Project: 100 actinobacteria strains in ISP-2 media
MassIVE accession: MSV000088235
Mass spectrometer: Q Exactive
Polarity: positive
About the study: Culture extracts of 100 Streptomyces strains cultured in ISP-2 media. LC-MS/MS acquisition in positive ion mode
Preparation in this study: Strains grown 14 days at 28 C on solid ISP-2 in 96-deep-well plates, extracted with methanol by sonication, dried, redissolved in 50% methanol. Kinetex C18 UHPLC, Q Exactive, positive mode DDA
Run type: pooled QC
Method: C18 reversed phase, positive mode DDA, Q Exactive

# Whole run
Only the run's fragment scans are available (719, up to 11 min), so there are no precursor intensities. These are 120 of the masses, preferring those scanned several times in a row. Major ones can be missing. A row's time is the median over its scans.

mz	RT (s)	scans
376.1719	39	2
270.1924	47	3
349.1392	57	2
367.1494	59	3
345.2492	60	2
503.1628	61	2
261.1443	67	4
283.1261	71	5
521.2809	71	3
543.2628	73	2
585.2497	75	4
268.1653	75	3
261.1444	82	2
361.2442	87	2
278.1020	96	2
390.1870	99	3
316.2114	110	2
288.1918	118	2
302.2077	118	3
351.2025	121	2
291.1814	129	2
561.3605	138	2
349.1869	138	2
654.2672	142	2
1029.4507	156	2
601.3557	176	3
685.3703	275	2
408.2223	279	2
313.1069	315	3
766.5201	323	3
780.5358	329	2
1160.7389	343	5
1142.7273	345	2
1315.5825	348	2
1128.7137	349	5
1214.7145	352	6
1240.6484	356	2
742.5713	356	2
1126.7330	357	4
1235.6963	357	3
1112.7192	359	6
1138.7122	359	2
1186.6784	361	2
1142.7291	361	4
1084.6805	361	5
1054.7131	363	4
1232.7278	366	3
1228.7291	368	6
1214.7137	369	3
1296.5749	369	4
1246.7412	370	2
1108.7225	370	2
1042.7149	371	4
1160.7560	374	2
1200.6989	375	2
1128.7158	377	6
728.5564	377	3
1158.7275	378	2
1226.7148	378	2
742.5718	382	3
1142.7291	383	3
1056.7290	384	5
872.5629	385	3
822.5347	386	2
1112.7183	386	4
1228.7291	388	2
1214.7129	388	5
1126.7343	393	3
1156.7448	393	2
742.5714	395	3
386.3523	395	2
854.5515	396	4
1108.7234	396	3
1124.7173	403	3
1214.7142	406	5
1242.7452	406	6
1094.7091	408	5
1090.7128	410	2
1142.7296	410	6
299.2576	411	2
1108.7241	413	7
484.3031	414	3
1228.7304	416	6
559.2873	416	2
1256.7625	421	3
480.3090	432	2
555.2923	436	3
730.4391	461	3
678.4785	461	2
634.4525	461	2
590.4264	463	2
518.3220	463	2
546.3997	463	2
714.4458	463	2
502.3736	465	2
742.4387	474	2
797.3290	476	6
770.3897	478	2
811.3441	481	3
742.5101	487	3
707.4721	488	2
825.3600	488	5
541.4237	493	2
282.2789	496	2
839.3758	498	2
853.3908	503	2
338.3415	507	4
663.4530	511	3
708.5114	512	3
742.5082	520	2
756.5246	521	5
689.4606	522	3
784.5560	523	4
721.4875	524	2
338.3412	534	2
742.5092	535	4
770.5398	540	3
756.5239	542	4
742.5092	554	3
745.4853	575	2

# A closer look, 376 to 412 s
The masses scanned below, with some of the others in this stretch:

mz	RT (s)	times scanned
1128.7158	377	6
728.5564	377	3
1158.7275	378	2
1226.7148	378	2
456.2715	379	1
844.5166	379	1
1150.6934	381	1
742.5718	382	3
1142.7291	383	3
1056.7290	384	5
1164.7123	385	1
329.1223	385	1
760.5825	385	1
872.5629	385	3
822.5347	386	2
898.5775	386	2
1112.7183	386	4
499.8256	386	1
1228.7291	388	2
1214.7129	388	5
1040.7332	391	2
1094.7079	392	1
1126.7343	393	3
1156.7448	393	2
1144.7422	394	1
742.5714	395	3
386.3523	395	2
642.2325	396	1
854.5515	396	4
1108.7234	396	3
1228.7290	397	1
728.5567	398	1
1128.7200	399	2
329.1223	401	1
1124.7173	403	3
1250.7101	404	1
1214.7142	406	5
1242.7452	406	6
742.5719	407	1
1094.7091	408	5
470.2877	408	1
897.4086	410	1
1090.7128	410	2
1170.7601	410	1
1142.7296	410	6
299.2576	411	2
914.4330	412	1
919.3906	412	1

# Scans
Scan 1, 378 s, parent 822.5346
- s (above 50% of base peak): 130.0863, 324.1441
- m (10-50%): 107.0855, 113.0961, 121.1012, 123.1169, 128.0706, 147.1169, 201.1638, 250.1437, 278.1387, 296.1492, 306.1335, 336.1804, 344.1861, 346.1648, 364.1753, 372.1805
Best ion formula, uncertain: C45H76NO12+.
Annotated peaks: m/z 107.0855 C8H11+; m/z 113.0961 C7H13O+; m/z 121.1012 C9H13+; m/z 123.1169 C9H15+; m/z 128.0706 C6H10NO2+; m/z 130.0863 C6H12NO2+; m/z 147.1169 C11H15+; m/z 201.1638 C15H21+; m/z 250.1437 C14H20NO3+; m/z 278.1387 C15H20NO4+; m/z 296.1492 C15H22NO5+; m/z 306.1335 C16H20NO5+; m/z 324.1441 C16H22NO6+; m/z 336.1804 C18H26NO5+; m/z 344.1861 C20H26NO4+; m/z 346.1648 C19H24NO5+; m/z 364.1753 C19H26NO6+; m/z 372.1805 C21H26NO5+
Structure candidates for C45H75NO12 [M+H]+, most likely first: Meridamycin, CCC1=CCC(C(C)=CC(C)C(C)O)OC(=O)C2CCCCN2C(=O)C(=O)C2(O)OC(CCC2C)CC(O)C(C)C(O)CC(O)CC(O)C(C)=CC(C)CC(C)C1O 0.16; not listed 0.84

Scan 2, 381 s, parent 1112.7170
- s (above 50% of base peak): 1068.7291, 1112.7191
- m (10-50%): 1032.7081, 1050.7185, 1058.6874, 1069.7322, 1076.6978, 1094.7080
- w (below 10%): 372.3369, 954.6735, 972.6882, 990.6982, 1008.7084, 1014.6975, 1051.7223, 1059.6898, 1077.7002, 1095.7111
Best ion formula, uncertain: C58H102N3O17+. Another ion of the same compound would help confirm this.
Annotated peaks: m/z 372.3369 C24H42N3+; m/z 954.6735 C49H96NO16+; m/z 972.6882 C55H94N3O11+; m/z 990.6982 C55H96N3O12+; m/z 1008.7084 C55H98N3O13+; m/z 1014.6975 C57H96N3O12+; m/z 1032.7081 C57H98N3O13+; m/z 1050.7185 C57H100N3O14+; m/z 1058.6874 C58H96N3O14+; m/z 1068.7291 C57H102N3O15+; m/z 1076.6978 C58H98N3O15+; m/z 1094.7080 C58H100N3O16+; m/z 1112.7191 C58H102N3O17+ (precursor)

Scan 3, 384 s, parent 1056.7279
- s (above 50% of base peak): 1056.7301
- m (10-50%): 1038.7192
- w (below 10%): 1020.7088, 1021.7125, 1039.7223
Tentatively Amycin B, CNC(=N)NCCCC=CCCCC(C)CC(C)C1OC(=O)C(C)C(O)C=CC(C)C(O)CC(O)C(C)C(O)CCC(C)C(O)CC2(O)OC(CC(O)CC(O)CC(O)C(C)C(O)C=CC=CC1C)CC(O)C2O or a related isomer (C56H101N3O15, [M+H]+).
Annotated peaks: m/z 1020.7088 C56H98N3O13+; m/z 1038.7192 C56H100N3O14+; m/z 1056.7301 C56H102N3O15+ (precursor)
Structure candidates for C56H101N3O15 [M+H]+, most likely first: Amycin B, CNC(=N)NCCCC=CCCCC(C)CC(C)C1OC(=O)C(C)C(O)C=CC(C)C(O)CC(O)C(C)C(O)CCC(C)C(O)CC2(O)OC(CC(O)CC(O)CC(O)C(C)C(O)C=CC=CC1C)CC(O)C2O 0.12; CN=C(N)NCCCC=CCCCC(C)CC(C)C1OC(=O)C(C)C(O)C=CC(C)C(O)C(C)C(O)C(C)C(O)CCCC(O)CC2(O)OC(CC(O)CC(O)CC(O)C(C)C(O)C=CC=CC1C)CC(O)C2O 0.04; not listed 0.84

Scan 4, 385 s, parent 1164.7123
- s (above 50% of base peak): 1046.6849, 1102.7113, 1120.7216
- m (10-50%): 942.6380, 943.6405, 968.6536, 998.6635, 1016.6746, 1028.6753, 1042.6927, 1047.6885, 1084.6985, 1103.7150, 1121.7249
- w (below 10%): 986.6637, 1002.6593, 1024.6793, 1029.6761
Ion C59H103N3NaO18+, likely [M+Na]+ of C59H103N3O18; structure open.
Annotated peaks: m/z 1002.6593 C53H93N3NaO13+; m/z 1102.7113 C58H101N3NaO15+; m/z 1120.7216 C58H103N3NaO16+
Structure candidates for C59H103N3O18 [M+Na]+, most likely first: Niphimycin, CNC(=N)NCCCC=CCCCC(C)CC(C)C1OC(=O)C(C)C(O)C=CC(C)C(O)CC(O)C(C)C(O)CCC(C)C(O)CC2(O)OC(CC(OC(=O)CC(=O)O)CC(O)CC(O)C(C)C(O)C=CC=CC1C)CC(O)C2O 0.22; niphimycin C, CN=C(N)NCCCC=CCCCC(C)CC(C)C1OC(=O)C(C)C(O)C=CC(C)C(O)CC(O)C(C)C(O)CCC(C)C(O)CC2(O)OC(CC(O)CC(OC(=O)CC(=O)O)CC(O)C(C)C(O)C=CC=CC1C)CC(O)C2O 0.11; Scopafungin, CC(CCCC=CCCCN(C)C(=N)N)CC(C)C1OC(=O)C(C)C(O)C=CC(C)C(O)C(C)C(O)C(C)C(O)CCCC(O)CC2(O)OC(CC(OC(=O)CC(=O)O)CC(O)CC(O)C(C)C(O)C=CC=CC1C)CC(O)C2O 0.07; not listed 0.60

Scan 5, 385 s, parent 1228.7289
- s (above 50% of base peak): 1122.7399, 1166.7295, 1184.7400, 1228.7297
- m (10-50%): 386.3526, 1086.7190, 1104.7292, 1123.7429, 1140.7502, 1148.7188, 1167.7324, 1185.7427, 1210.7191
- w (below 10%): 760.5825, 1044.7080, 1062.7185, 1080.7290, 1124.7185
Ion C62H106N3O21+, likely [M+H]+ of C62H105N3O21; structure open.
Annotated peaks: m/z 386.3526 C25H44N3+; m/z 760.5825 C44H78N3O7+; m/z 1080.7290 C58H102N3O15+; m/z 1086.7190 C60H100N3O14+; m/z 1104.7292 C60H102N3O15+; m/z 1122.7399 C60H104N3O16+; m/z 1124.7185 C59H102N3O17+; m/z 1140.7502 C60H106N3O17+; m/z 1148.7188 C61H102N3O17+; m/z 1166.7295 C61H104N3O18+; m/z 1184.7400 C61H106N3O19+; m/z 1210.7191 C62H104N3O20+; m/z 1228.7297 C62H106N3O21+ (precursor)
Structure candidates for C62H105N3O21 [M+H]+, most likely first: 19-O-malonylniphimycin, CNC(=N)NCCCC=CCCCC(C)CC(C)C1OC(=O)C(C)C(O)C=CC(C)C(O)CC(O)C(C)C(O)CCC(C)C(O)CC2(O)OC(CC(OC(=O)CC(=O)O)CC(O)CC(O)C(C)C(O)C=CC=CC1C)CC(OC(=O)CC(=O)O)C2O 0.16; Niphimycin D, CN=C(N)NCCCC=CCCCC(C)CC(C)C1OC(=O)C(C)C(O)C=CC(C)C(O)CC(O)C(C)C(O)CCC(C)C(O)CC2(O)OC(CC(O)CC(OC(=O)CC(=O)O)CC(O)C(C)C(O)C=CC=CC1C)CC(OC(=O)CC(=O)O)C2O 0.09; Niphimycin E, CNC(=N)NCCCC=CCCCC(C)CC(C)C1OC(=O)C(C)C(O)C=CC(C)C(O)CC(O)C(C)C(O)CCC(C)C(OC(=O)CC(=O)O)CC2(O)OC(CC(OC(=O)CC(=O)O)CC(O)CC(O)C(C)C(O)C=CC=CC1C)CC(O)C2O 0.04; CNC(=N)NCCCC=CCCCC(C)CC(C)C1OC(=O)C(C)C(O)C=CC(C)C(O)CC(O)C(C)C(O)CCC(C)C(O)CC2(O)OC(CC(OC(=O)CC(=O)O)CC(O)CC(O)C(C)C(O)C=CC=CC1C)CC(O)C2OC(=O)CC(=O)O 0.03; not listed 0.68

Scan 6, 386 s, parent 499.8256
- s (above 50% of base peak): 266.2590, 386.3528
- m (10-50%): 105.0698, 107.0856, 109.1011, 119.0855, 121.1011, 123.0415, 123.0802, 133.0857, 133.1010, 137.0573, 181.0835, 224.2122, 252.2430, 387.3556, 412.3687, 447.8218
Small ions: 133.1010 C10H13+, 133.0857 C6H13O3+, 123.0802 C8H11O+, 121.1011 C9H13+, 119.0855 C9H11+, 109.1011 C8H13+, 107.0856 C8H11+, 105.0698 C8H9+. Commonly read as 133.0857 (polyethylene glycol unit), though other structures fit.

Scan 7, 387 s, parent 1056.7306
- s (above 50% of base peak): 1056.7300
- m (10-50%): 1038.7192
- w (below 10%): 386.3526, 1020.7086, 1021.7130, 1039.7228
Tentatively Amycin B, CNC(=N)NCCCC=CCCCC(C)CC(C)C1OC(=O)C(C)C(O)C=CC(C)C(O)CC(O)C(C)C(O)CCC(C)C(O)CC2(O)OC(CC(O)CC(O)CC(O)C(C)C(O)C=CC=CC1C)CC(O)C2O or a related isomer (C56H101N3O15, [M+H]+).
Annotated peaks: m/z 386.3526 C25H44N3+; m/z 1020.7086 C56H98N3O13+; m/z 1038.7192 C56H100N3O14+; m/z 1056.7300 C56H102N3O15+ (precursor)
Structure candidates for C56H101N3O15 [M+H]+, most likely first: Amycin B, CNC(=N)NCCCC=CCCCC(C)CC(C)C1OC(=O)C(C)C(O)C=CC(C)C(O)CC(O)C(C)C(O)CCC(C)C(O)CC2(O)OC(CC(O)CC(O)CC(O)C(C)C(O)C=CC=CC1C)CC(O)C2O 0.12; CN=C(N)NCCCC=CCCCC(C)CC(C)C1OC(=O)C(C)C(O)C=CC(C)C(O)C(C)C(O)C(C)C(O)CCCC(O)CC2(O)OC(CC(O)CC(O)CC(O)C(C)C(O)C=CC=CC1C)CC(O)C2O 0.04; not listed 0.84

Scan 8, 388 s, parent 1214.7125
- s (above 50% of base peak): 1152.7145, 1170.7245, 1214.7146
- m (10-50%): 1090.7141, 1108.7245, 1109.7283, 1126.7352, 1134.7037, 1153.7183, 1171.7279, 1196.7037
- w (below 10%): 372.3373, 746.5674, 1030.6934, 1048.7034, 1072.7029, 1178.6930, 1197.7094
Tentatively Malonylniphimycin, CNC(=N)NCCCC=CCCCC(C)CC(C)C1OC(=O)C(C)C(O)C=CC(C)C(O)CC(O)C(C)C(O)CCC(C)C(O)CC2(O)OC(CC(OC(=O)CC(=O)O)CC(O)CC(O)CC(O)C=CC=CC1C)CC(OC(=O)CC(=O)O)C2O or a related isomer (C61H103N3O21, [M+H]+).
Annotated peaks: m/z 372.3373 C24H42N3+; m/z 746.5674 C43H76N3O7+; m/z 1030.6934 C57H96N3O13+; m/z 1048.7034 C57H98N3O14+; m/z 1090.7141 C59H100N3O15+; m/z 1108.7245 C59H102N3O16+; m/z 1126.7352 C59H104N3O17+; m/z 1134.7037 C60H100N3O17+; m/z 1152.7145 C60H102N3O18+; m/z 1170.7245 C60H104N3O19+; m/z 1178.6930 C61H100N3O19+; m/z 1196.7037 C61H102N3O20+; m/z 1214.7146 C61H104N3O21+ (precursor)
Structure candidates for C61H103N3O21 [M+H]+, most likely first: Malonylniphimycin, CNC(=N)NCCCC=CCCCC(C)CC(C)C1OC(=O)C(C)C(O)C=CC(C)C(O)CC(O)C(C)C(O)CCC(C)C(O)CC2(O)OC(CC(OC(=O)CC(=O)O)CC(O)CC(O)CC(O)C=CC=CC1C)CC(OC(=O)CC(=O)O)C2O 0.18; not listed 0.82

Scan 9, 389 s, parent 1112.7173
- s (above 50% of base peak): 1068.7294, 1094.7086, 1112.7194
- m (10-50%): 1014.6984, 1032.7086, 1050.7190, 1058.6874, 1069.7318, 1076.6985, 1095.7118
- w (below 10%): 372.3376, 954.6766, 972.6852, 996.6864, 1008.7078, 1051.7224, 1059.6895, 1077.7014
Best ion formula, uncertain: C58H102N3O17+. Another ion of the same compound would help confirm this.
Annotated peaks: m/z 372.3376 C24H42N3+; m/z 954.6766 C55H92N3O10+; m/z 1008.7078 C55H98N3O13+; m/z 1014.6984 C57H96N3O12+; m/z 1032.7086 C57H98N3O13+; m/z 1050.7190 C57H100N3O14+; m/z 1058.6874 C58H96N3O14+; m/z 1068.7294 C57H102N3O15+; m/z 1076.6985 C58H98N3O15+; m/z 1094.7086 C58H100N3O16+; m/z 1112.7194 C58H102N3O17+ (precursor)

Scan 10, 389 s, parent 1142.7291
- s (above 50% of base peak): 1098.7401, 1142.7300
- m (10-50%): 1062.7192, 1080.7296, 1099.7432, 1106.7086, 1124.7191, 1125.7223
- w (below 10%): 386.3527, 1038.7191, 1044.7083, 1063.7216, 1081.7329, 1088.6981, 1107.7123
Elutes with scan 4, and together they fit one molecule, C59H103N3O18, as [M+Na]+ there and [M+H]+ here. Tentatively Niphimycin, CNC(=N)NCCCC=CCCCC(C)CC(C)C1OC(=O)C(C)C(O)C=CC(C)C(O)CC(O)C(C)C(O)CCC(C)C(O)CC2(O)OC(CC(OC(=O)CC(=O)O)CC(O)CC(O)C(C)C(O)C=CC=CC1C)CC(O)C2O or a related isomer (C59H103N3O18, [M+H]+).
Annotated peaks: m/z 386.3527 C25H44N3+; m/z 1038.7191 C56H100N3O14+; m/z 1044.7083 C58H98N3O13+; m/z 1062.7192 C58H100N3O14+; m/z 1080.7296 C58H102N3O15+; m/z 1088.6981 C59H98N3O15+; m/z 1098.7401 C58H104N3O16+; m/z 1106.7086 C59H100N3O16+; m/z 1124.7191 C59H102N3O17+; m/z 1142.7300 C59H104N3O18+ (precursor)
Structure candidates for C59H103N3O18 [M+H]+, most likely first: Niphimycin, CNC(=N)NCCCC=CCCCC(C)CC(C)C1OC(=O)C(C)C(O)C=CC(C)C(O)CC(O)C(C)C(O)CCC(C)C(O)CC2(O)OC(CC(OC(=O)CC(=O)O)CC(O)CC(O)C(C)C(O)C=CC=CC1C)CC(O)C2O 0.25; Scopafungin, CC(CCCC=CCCCN(C)C(=N)N)CC(C)C1OC(=O)C(C)C(O)C=CC(C)C(O)C(C)C(O)C(C)C(O)CCCC(O)CC2(O)OC(CC(OC(=O)CC(=O)O)CC(O)CC(O)C(C)C(O)C=CC=CC1C)CC(O)C2O 0.21; niphimycin C, CN=C(N)NCCCC=CCCCC(C)CC(C)C1OC(=O)C(C)C(O)C=CC(C)C(O)CC(O)C(C)C(O)CCC(C)C(O)CC2(O)OC(CC(O)CC(OC(=O)CC(=O)O)CC(O)C(C)C(O)C=CC=CC1C)CC(O)C2O 0.11; not listed 0.43

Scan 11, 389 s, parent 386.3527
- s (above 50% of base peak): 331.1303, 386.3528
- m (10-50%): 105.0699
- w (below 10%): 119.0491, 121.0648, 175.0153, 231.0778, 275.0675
Small ions: 121.0648 C8H9O+, 105.0699 C8H9+.

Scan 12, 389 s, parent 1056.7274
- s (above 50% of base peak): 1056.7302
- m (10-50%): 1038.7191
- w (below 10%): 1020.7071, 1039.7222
Tentatively Amycin B, CNC(=N)NCCCC=CCCCC(C)CC(C)C1OC(=O)C(C)C(O)C=CC(C)C(O)CC(O)C(C)C(O)CCC(C)C(O)CC2(O)OC(CC(O)CC(O)CC(O)C(C)C(O)C=CC=CC1C)CC(O)C2O or a related isomer (C56H101N3O15, [M+H]+).
Annotated peaks: m/z 1020.7071 C56H98N3O13+; m/z 1038.7191 C56H100N3O14+; m/z 1056.7302 C56H102N3O15+ (precursor)
Structure candidates for C56H101N3O15 [M+H]+, most likely first: Amycin B, CNC(=N)NCCCC=CCCCC(C)CC(C)C1OC(=O)C(C)C(O)C=CC(C)C(O)CC(O)C(C)C(O)CCC(C)C(O)CC2(O)OC(CC(O)CC(O)CC(O)C(C)C(O)C=CC=CC1C)CC(O)C2O 0.12; CN=C(N)NCCCC=CCCCC(C)CC(C)C1OC(=O)C(C)C(O)C=CC(C)C(O)C(C)C(O)C(C)C(O)CCCC(O)CC2(O)OC(CC(O)CC(O)CC(O)C(C)C(O)C=CC=CC1C)CC(O)C2O 0.04; not listed 0.84

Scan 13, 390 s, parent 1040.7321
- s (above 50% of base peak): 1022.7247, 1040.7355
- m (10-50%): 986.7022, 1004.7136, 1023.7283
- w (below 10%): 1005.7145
Precursor loses H2O to 1022.7247, 2 H2O to 1004.7136, 3 H2O to 986.7022.

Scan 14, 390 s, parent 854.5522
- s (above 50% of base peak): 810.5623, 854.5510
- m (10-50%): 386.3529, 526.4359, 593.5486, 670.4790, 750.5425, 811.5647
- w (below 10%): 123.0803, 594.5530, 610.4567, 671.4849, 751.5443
Precursor loses CO2 to 810.5623. Small ions: 123.0803 C8H11O+.

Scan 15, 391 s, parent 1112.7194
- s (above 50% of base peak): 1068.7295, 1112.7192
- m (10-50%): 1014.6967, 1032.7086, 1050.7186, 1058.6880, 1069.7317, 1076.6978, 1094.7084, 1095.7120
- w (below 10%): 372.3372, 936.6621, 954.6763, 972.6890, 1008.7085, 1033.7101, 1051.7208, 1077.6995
Best ion formula, uncertain: C58H102N3O17+. Another ion of the same compound would help confirm this.
Annotated peaks: m/z 372.3372 C24H42N3+; m/z 936.6621 C49H94NO15+; m/z 954.6763 C55H92N3O10+; m/z 972.6890 C55H94N3O11+; m/z 1008.7085 C55H98N3O13+; m/z 1014.6967 C57H96N3O12+; m/z 1032.7086 C57H98N3O13+; m/z 1050.7186 C57H100N3O14+; m/z 1058.6880 C58H96N3O14+; m/z 1068.7295 C57H102N3O15+; m/z 1076.6978 C58H98N3O15+; m/z 1094.7084 C58H100N3O16+; m/z 1112.7192 C58H102N3O17+ (precursor)

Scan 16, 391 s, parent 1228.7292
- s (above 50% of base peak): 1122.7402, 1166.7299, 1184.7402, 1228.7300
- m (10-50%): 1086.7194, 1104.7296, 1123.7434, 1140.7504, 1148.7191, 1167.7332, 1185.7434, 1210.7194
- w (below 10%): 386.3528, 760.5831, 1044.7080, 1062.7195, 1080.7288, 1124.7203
Ion C62H106N3O21+, likely [M+H]+ of C62H105N3O21; structure open.
Annotated peaks: m/z 386.3528 C25H44N3+; m/z 760.5831 C44H78N3O7+; m/z 1062.7195 C58H100N3O14+; m/z 1080.7288 C58H102N3O15+; m/z 1086.7194 C60H100N3O14+; m/z 1104.7296 C60H102N3O15+; m/z 1122.7402 C60H104N3O16+; m/z 1124.7203 C59H102N3O17+; m/z 1140.7504 C60H106N3O17+; m/z 1148.7191 C61H102N3O17+; m/z 1166.7299 C61H104N3O18+; m/z 1184.7402 C61H106N3O19+; m/z 1210.7194 C62H104N3O20+; m/z 1228.7300 C62H106N3O21+ (precursor)
Structure candidates for C62H105N3O21 [M+H]+, most likely first: 19-O-malonylniphimycin, CNC(=N)NCCCC=CCCCC(C)CC(C)C1OC(=O)C(C)C(O)C=CC(C)C(O)CC(O)C(C)C(O)CCC(C)C(O)CC2(O)OC(CC(OC(=O)CC(=O)O)CC(O)CC(O)C(C)C(O)C=CC=CC1C)CC(OC(=O)CC(=O)O)C2O 0.16; Niphimycin D, CN=C(N)NCCCC=CCCCC(C)CC(C)C1OC(=O)C(C)C(O)C=CC(C)C(O)CC(O)C(C)C(O)CCC(C)C(O)CC2(O)OC(CC(O)CC(OC(=O)CC(=O)O)CC(O)C(C)C(O)C=CC=CC1C)CC(OC(=O)CC(=O)O)C2O 0.09; Niphimycin E, CNC(=N)NCCCC=CCCCC(C)CC(C)C1OC(=O)C(C)C(O)C=CC(C)C(O)CC(O)C(C)C(O)CCC(C)C(OC(=O)CC(=O)O)CC2(O)OC(CC(OC(=O)CC(=O)O)CC(O)CC(O)C(C)C(O)C=CC=CC1C)CC(O)C2O 0.04; CNC(=N)NCCCC=CCCCC(C)CC(C)C1OC(=O)C(C)C(O)C=CC(C)C(O)CC(O)C(C)C(O)CCC(C)C(O)CC2(O)OC(CC(OC(=O)CC(=O)O)CC(O)CC(O)C(C)C(O)C=CC=CC1C)CC(O)C2OC(=O)CC(=O)O 0.03; not listed 0.68

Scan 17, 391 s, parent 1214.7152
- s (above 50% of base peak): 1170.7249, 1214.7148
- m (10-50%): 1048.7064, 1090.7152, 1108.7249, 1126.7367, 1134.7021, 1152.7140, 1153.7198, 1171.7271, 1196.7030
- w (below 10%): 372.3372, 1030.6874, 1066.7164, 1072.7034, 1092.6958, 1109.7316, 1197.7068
Tentatively Malonylniphimycin, CNC(=N)NCCCC=CCCCC(C)CC(C)C1OC(=O)C(C)C(O)C=CC(C)C(O)CC(O)C(C)C(O)CCC(C)C(O)CC2(O)OC(CC(OC(=O)CC(=O)O)CC(O)CC(O)CC(O)C=CC=CC1C)CC(OC(=O)CC(=O)O)C2O or a related isomer (C61H103N3O21, [M+H]+). Likely class: Carboxylic acids and derivatives.
Annotated peaks: m/z 372.3372 C24H42N3+; m/z 1066.7164 C57H100N3O15+; m/z 1072.7034 C59H98N3O14+; m/z 1090.7152 C59H100N3O15+; m/z 1108.7249 C59H102N3O16+; m/z 1109.7316 C59H103N3O16+•; m/z 1126.7367 C59H104N3O17+; m/z 1134.7021 C60H100N3O17+; m/z 1152.7140 C60H102N3O18+; m/z 1170.7249 C60H104N3O19+; m/z 1196.7030 C61H102N3O20+; m/z 1214.7148 C61H104N3O21+ (precursor)
Structure candidates for C61H103N3O21 [M+H]+, most likely first: Malonylniphimycin, CNC(=N)NCCCC=CCCCC(C)CC(C)C1OC(=O)C(C)C(O)C=CC(C)C(O)CC(O)C(C)C(O)CCC(C)C(O)CC2(O)OC(CC(OC(=O)CC(=O)O)CC(O)CC(O)CC(O)C=CC=CC1C)CC(OC(=O)CC(=O)O)C2O 0.18; not listed 0.82

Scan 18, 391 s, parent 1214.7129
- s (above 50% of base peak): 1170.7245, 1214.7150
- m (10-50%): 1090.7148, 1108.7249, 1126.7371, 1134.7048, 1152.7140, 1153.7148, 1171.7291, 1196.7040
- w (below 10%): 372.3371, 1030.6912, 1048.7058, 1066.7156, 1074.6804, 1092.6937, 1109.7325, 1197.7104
Tentatively Malonylniphimycin, CNC(=N)NCCCC=CCCCC(C)CC(C)C1OC(=O)C(C)C(O)C=CC(C)C(O)CC(O)C(C)C(O)CCC(C)C(O)CC2(O)OC(CC(OC(=O)CC(=O)O)CC(O)CC(O)CC(O)C=CC=CC1C)CC(OC(=O)CC(=O)O)C2O or a related isomer (C61H103N3O21, [M+H]+).
Annotated peaks: m/z 372.3371 C24H42N3+; m/z 1066.7156 C57H100N3O15+; m/z 1090.7148 C59H100N3O15+; m/z 1092.6937 C58H98N3O16+; m/z 1108.7249 C59H102N3O16+; m/z 1109.7325 C59H103N3O16+•; m/z 1126.7371 C59H104N3O17+; m/z 1134.7048 C60H100N3O17+; m/z 1152.7140 C60H102N3O18+; m/z 1170.7245 C60H104N3O19+; m/z 1196.7040 C61H102N3O20+; m/z 1197.7104 C61H103N3O20+•; m/z 1214.7150 C61H104N3O21+ (precursor)
Structure candidates for C61H103N3O21 [M+H]+, most likely first: Malonylniphimycin, CNC(=N)NCCCC=CCCCC(C)CC(C)C1OC(=O)C(C)C(O)C=CC(C)C(O)CC(O)C(C)C(O)CCC(C)C(O)CC2(O)OC(CC(OC(=O)CC(=O)O)CC(O)CC(O)CC(O)C=CC=CC1C)CC(OC(=O)CC(=O)O)C2O 0.18; not listed 0.82

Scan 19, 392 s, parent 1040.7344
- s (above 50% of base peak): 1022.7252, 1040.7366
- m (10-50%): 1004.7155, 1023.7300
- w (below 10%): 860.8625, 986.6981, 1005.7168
Precursor loses H2O to 1022.7252, 2 H2O to 1004.7155.

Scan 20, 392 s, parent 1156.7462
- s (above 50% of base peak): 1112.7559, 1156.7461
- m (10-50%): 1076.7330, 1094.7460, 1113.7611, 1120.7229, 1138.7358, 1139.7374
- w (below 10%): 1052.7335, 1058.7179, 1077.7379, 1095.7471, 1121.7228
Ion C60H106N3O18+, likely [M+H]+ of C60H105N3O18; structure open. Likely class: Macrolides and analogues.
Annotated peaks: m/z 1052.7335 C57H102N3O14+; m/z 1076.7330 C59H102N3O14+; m/z 1094.7460 C59H104N3O15+; m/z 1112.7559 C59H106N3O16+; m/z 1120.7229 C60H102N3O16+; m/z 1138.7358 C60H104N3O17+; m/z 1156.7461 C60H106N3O18+ (precursor)
Structure candidates for C60H105N3O18 [M+H]+, most likely first: 17-O-methylniphimycin, CN=C(N)NCCCC=CCCCC(C)CC(C)C1OC(=O)C(C)C(O)C=CC(C)C(O)CC(O)C(C)C(O)CCC(C)C(O)CC2(OC)OC(CC(OC(=O)CC(=O)O)CC(O)CC(O)C(C)C(O)C=CC=CC1C)CC(O)C2O 0.19; N'-Methylniphimycin, CN=C(NC)NCCCC=CCCCC(C)CC(C)C1OC(=O)C(C)C(O)C=CC(C)C(O)CC(O)C(C)C(O)CCC(C)C(O)CC2(O)OC(CC(OC(=O)CC(=O)O)CC(O)CC(O)C(C)C(O)C=CC=CC1C)CC(O)C2O 0.16; not listed 0.65

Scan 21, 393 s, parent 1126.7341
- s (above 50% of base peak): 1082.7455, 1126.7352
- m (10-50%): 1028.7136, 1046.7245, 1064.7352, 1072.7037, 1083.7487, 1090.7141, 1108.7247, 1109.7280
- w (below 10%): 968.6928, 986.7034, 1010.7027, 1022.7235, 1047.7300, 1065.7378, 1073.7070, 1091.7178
Precursor loses H2O to 1108.7247, 2 H2O to 1090.7141, CO2 to 1082.7455, 3 H2O to 1072.7037.

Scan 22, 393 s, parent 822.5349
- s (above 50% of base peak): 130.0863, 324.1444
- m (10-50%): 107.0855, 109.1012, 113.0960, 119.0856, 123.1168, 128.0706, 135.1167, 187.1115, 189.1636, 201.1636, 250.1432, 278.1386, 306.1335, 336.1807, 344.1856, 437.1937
Best ion formula, uncertain: C45H76NO12+.
Annotated peaks: m/z 107.0855 C8H11+; m/z 109.1012 C8H13+; m/z 113.0960 C7H13O+; m/z 119.0856 C9H11+; m/z 123.1168 C9H15+; m/z 128.0706 C6H10NO2+; m/z 130.0863 C6H12NO2+; m/z 135.1167 C10H15+; m/z 187.1115 C13H15O+; m/z 189.1636 C14H21+; m/z 201.1636 C15H21+; m/z 250.1432 C14H20NO3+; m/z 278.1386 C15H20NO4+; m/z 306.1335 C16H20NO5+; m/z 324.1444 C16H22NO6+; m/z 336.1807 C18H26NO5+; m/z 344.1856 C20H26NO4+
Structure candidates for C45H75NO12 [M+H]+, most likely first: Meridamycin, CCC1=CCC(C(C)=CC(C)C(C)O)OC(=O)C2CCCCN2C(=O)C(=O)C2(O)OC(CCC2C)CC(O)C(C)C(O)CC(O)CC(O)C(C)=CC(C)CC(C)C1O 0.15; not listed 0.85

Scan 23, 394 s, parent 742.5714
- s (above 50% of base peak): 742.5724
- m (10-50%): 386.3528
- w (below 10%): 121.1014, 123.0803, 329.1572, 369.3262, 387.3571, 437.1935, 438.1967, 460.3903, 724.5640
Small ions: 123.0803 C8H11O+. Ranked ion formulas (unconfirmed): C44H76N3O6+ 0.13.

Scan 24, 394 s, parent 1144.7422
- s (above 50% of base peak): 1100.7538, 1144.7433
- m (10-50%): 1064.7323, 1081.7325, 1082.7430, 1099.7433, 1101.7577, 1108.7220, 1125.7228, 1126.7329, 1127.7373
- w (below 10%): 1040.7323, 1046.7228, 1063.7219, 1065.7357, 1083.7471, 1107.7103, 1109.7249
Best ion formula, uncertain: C59H104N3O18+. What was isolated is the M+2 isotope of that ion.

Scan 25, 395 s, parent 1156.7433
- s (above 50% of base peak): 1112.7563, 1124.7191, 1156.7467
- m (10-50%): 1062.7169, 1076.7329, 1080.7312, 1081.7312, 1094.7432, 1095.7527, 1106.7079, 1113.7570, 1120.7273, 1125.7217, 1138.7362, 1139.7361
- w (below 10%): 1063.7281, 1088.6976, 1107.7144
Best ion formula, uncertain: C60H106N3O18+.
Annotated peaks: m/z 1080.7312 C58H102N3O15+; m/z 1088.6976 C59H98N3O15+; m/z 1095.7527 C59H105N3O15+•; m/z 1106.7079 C59H100N3O16+; m/z 1107.7144 C59H101N3O16+•; m/z 1112.7563 C59H106N3O16+; m/z 1120.7273 C60H102N3O16+; m/z 1124.7191 C59H102N3O17+; m/z 1138.7362 C60H104N3O17+; m/z 1156.7467 C60H106N3O18+ (precursor)

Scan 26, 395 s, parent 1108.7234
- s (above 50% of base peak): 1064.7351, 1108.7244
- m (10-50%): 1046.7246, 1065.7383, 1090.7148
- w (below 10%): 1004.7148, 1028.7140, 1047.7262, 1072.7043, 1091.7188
Precursor loses H2O to 1090.7148, CO2 to 1064.7351.

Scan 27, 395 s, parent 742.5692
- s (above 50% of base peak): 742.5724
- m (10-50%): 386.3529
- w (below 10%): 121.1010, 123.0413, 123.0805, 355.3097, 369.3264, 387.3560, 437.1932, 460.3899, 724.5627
Small ions: 123.0805 C8H11O+, 121.1010 C9H13+.

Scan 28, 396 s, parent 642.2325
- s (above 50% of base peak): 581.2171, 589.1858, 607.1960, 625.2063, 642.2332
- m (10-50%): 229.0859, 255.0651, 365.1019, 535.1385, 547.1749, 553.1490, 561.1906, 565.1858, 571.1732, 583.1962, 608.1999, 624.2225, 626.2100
Precursor loses NH3 to 625.2063, H2O to 624.2225, H2O + NH3 to 607.1960. Ranked ion formulas (unconfirmed): C36H36NO10+ 0.69; C28H40N3O12S+ 0.26. Under C36H36NO10+: fragments: 625.2063 C36H33O10+, 624.2225 C36H34NO9+, 607.1960 C36H31O9+, 589.1858 C36H29O8+, 583.1962 C34H31O9+, 581.2171 C35H33O8+, 571.1732 C36H27O7+, 565.1858 C34H29O8+, 561.1906 C35H29O7+, 553.1490 C32H25O9+, 547.1749 C34H27O7+, 365.1019 C21H17O6+, 255.0651 C15H11O4+, 229.0859 C14H13O3+.

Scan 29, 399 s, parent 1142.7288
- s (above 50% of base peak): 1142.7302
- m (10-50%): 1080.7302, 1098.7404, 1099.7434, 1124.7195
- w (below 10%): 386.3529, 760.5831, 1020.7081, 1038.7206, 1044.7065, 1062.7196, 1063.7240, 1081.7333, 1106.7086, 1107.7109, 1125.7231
Tentatively Niphimycin, CNC(=N)NCCCC=CCCCC(C)CC(C)C1OC(=O)C(C)C(O)C=CC(C)C(O)CC(O)C(C)C(O)CCC(C)C(O)CC2(O)OC(CC(OC(=O)CC(=O)O)CC(O)CC(O)C(C)C(O)C=CC=CC1C)CC(O)C2O or a related isomer (C59H103N3O18, [M+H]+). Likely class: Macrolides and analogues.
Annotated peaks: m/z 386.3529 C25H44N3+; m/z 760.5831 C44H78N3O7+; m/z 1020.7081 C56H98N3O13+; m/z 1038.7206 C56H100N3O14+; m/z 1062.7196 C58H100N3O14+; m/z 1080.7302 C58H102N3O15+; m/z 1098.7404 C58H104N3O16+; m/z 1106.7086 C59H100N3O16+; m/z 1124.7195 C59H102N3O17+; m/z 1142.7302 C59H104N3O18+ (precursor)
Structure candidates for C59H103N3O18 [M+H]+, most likely first: Niphimycin, CNC(=N)NCCCC=CCCCC(C)CC(C)C1OC(=O)C(C)C(O)C=CC(C)C(O)CC(O)C(C)C(O)CCC(C)C(O)CC2(O)OC(CC(OC(=O)CC(=O)O)CC(O)CC(O)C(C)C(O)C=CC=CC1C)CC(O)C2O 0.25; Scopafungin, CC(CCCC=CCCCN(C)C(=N)N)CC(C)C1OC(=O)C(C)C(O)C=CC(C)C(O)C(C)C(O)C(C)C(O)CCCC(O)CC2(O)OC(CC(OC(=O)CC(=O)O)CC(O)CC(O)C(C)C(O)C=CC=CC1C)CC(O)C2O 0.21; niphimycin C, CN=C(N)NCCCC=CCCCC(C)CC(C)C1OC(=O)C(C)C(O)C=CC(C)C(O)CC(O)C(C)C(O)CCC(C)C(O)CC2(O)OC(CC(O)CC(OC(=O)CC(=O)O)CC(O)C(C)C(O)C=CC=CC1C)CC(O)C2O 0.11; not listed 0.43

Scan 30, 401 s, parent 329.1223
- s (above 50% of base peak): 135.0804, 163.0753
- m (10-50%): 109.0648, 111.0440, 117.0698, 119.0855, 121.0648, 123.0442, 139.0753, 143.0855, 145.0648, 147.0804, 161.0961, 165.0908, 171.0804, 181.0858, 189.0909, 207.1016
Ion C15H21O8+, likely [M+H]+ of C15H20O8; structure open.
Annotated peaks: m/z 109.0648 C7H9O+; m/z 111.0440 C6H7O2+; m/z 117.0698 C9H9+; m/z 119.0855 C9H11+; m/z 121.0648 C8H9O+; m/z 123.0442 C7H7O2+; m/z 135.0804 C9H11O+; m/z 139.0753 C8H11O2+; m/z 143.0855 C11H11+; m/z 145.0648 C10H9O+; m/z 147.0804 C10H11O+; m/z 161.0961 C11H13O+; m/z 163.0753 C10H11O2+; m/z 165.0908 C10H13O2+; m/z 171.0804 C12H11O+; m/z 181.0858 C10H13O3+; m/z 189.0909 C12H13O2+; m/z 207.1016 C12H15O3+

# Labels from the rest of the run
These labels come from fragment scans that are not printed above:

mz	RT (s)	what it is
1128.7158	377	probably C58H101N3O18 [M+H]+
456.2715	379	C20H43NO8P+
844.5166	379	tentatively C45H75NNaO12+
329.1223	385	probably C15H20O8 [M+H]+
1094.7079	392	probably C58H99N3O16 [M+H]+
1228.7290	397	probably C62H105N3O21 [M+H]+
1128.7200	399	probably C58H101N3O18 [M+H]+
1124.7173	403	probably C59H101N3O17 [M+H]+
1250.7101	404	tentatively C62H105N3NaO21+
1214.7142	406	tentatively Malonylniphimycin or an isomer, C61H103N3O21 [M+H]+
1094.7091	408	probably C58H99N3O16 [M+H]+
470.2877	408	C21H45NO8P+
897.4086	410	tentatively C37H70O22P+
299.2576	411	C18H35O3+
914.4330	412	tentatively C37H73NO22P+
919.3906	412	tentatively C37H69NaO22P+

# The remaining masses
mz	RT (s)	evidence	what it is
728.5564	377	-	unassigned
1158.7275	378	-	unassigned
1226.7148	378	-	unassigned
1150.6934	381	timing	probably [M+Na]+ of the molecule that gives 1128.7158 (C58H101N3O18)
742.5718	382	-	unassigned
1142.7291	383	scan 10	tentatively Niphimycin or an isomer, C59H103N3O18 [M+H]+
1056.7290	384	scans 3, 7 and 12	tentatively Amycin B or an isomer, C56H101N3O15 [M+H]+
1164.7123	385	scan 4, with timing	probably [M+Na]+ of the molecule that gives 1142.7291 (tentatively Niphimycin or an isomer)
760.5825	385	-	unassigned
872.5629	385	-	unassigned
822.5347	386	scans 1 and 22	tentatively C45H76NO12+
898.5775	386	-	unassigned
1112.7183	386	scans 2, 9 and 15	tentatively C58H102N3O17+
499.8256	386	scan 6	unassigned
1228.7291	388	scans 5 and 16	probably C62H105N3O21 [M+H]+
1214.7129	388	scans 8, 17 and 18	tentatively Malonylniphimycin or an isomer, C61H103N3O21 [M+H]+
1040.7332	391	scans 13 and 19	unassigned
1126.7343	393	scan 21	unassigned
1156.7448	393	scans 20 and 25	probably C60H105N3O18 [M+H]+
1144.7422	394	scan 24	perhaps an isotope peak of C59H104N3O18+
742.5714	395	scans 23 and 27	unassigned
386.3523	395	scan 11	unassigned
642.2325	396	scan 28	unassigned
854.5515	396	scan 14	unassigned
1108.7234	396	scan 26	unassigned
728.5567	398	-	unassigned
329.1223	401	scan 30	probably C15H20O8 [M+H]+
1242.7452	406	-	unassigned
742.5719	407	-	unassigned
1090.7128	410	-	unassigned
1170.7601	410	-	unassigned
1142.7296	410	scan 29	tentatively Niphimycin or an isomer, C59H103N3O18 [M+H]+

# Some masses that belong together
- At 377 s, 2 masses probably come from one molecule, C58H101N3O18: 1128.7158 [M+H]+ and 1150.6934 [M+Na]+.
- At 383 s, 2 masses probably come from one molecule, tentatively Niphimycin or an isomer (C59H103N3O18): 1142.7291 [M+H]+ and 1164.7123 [M+Na]+.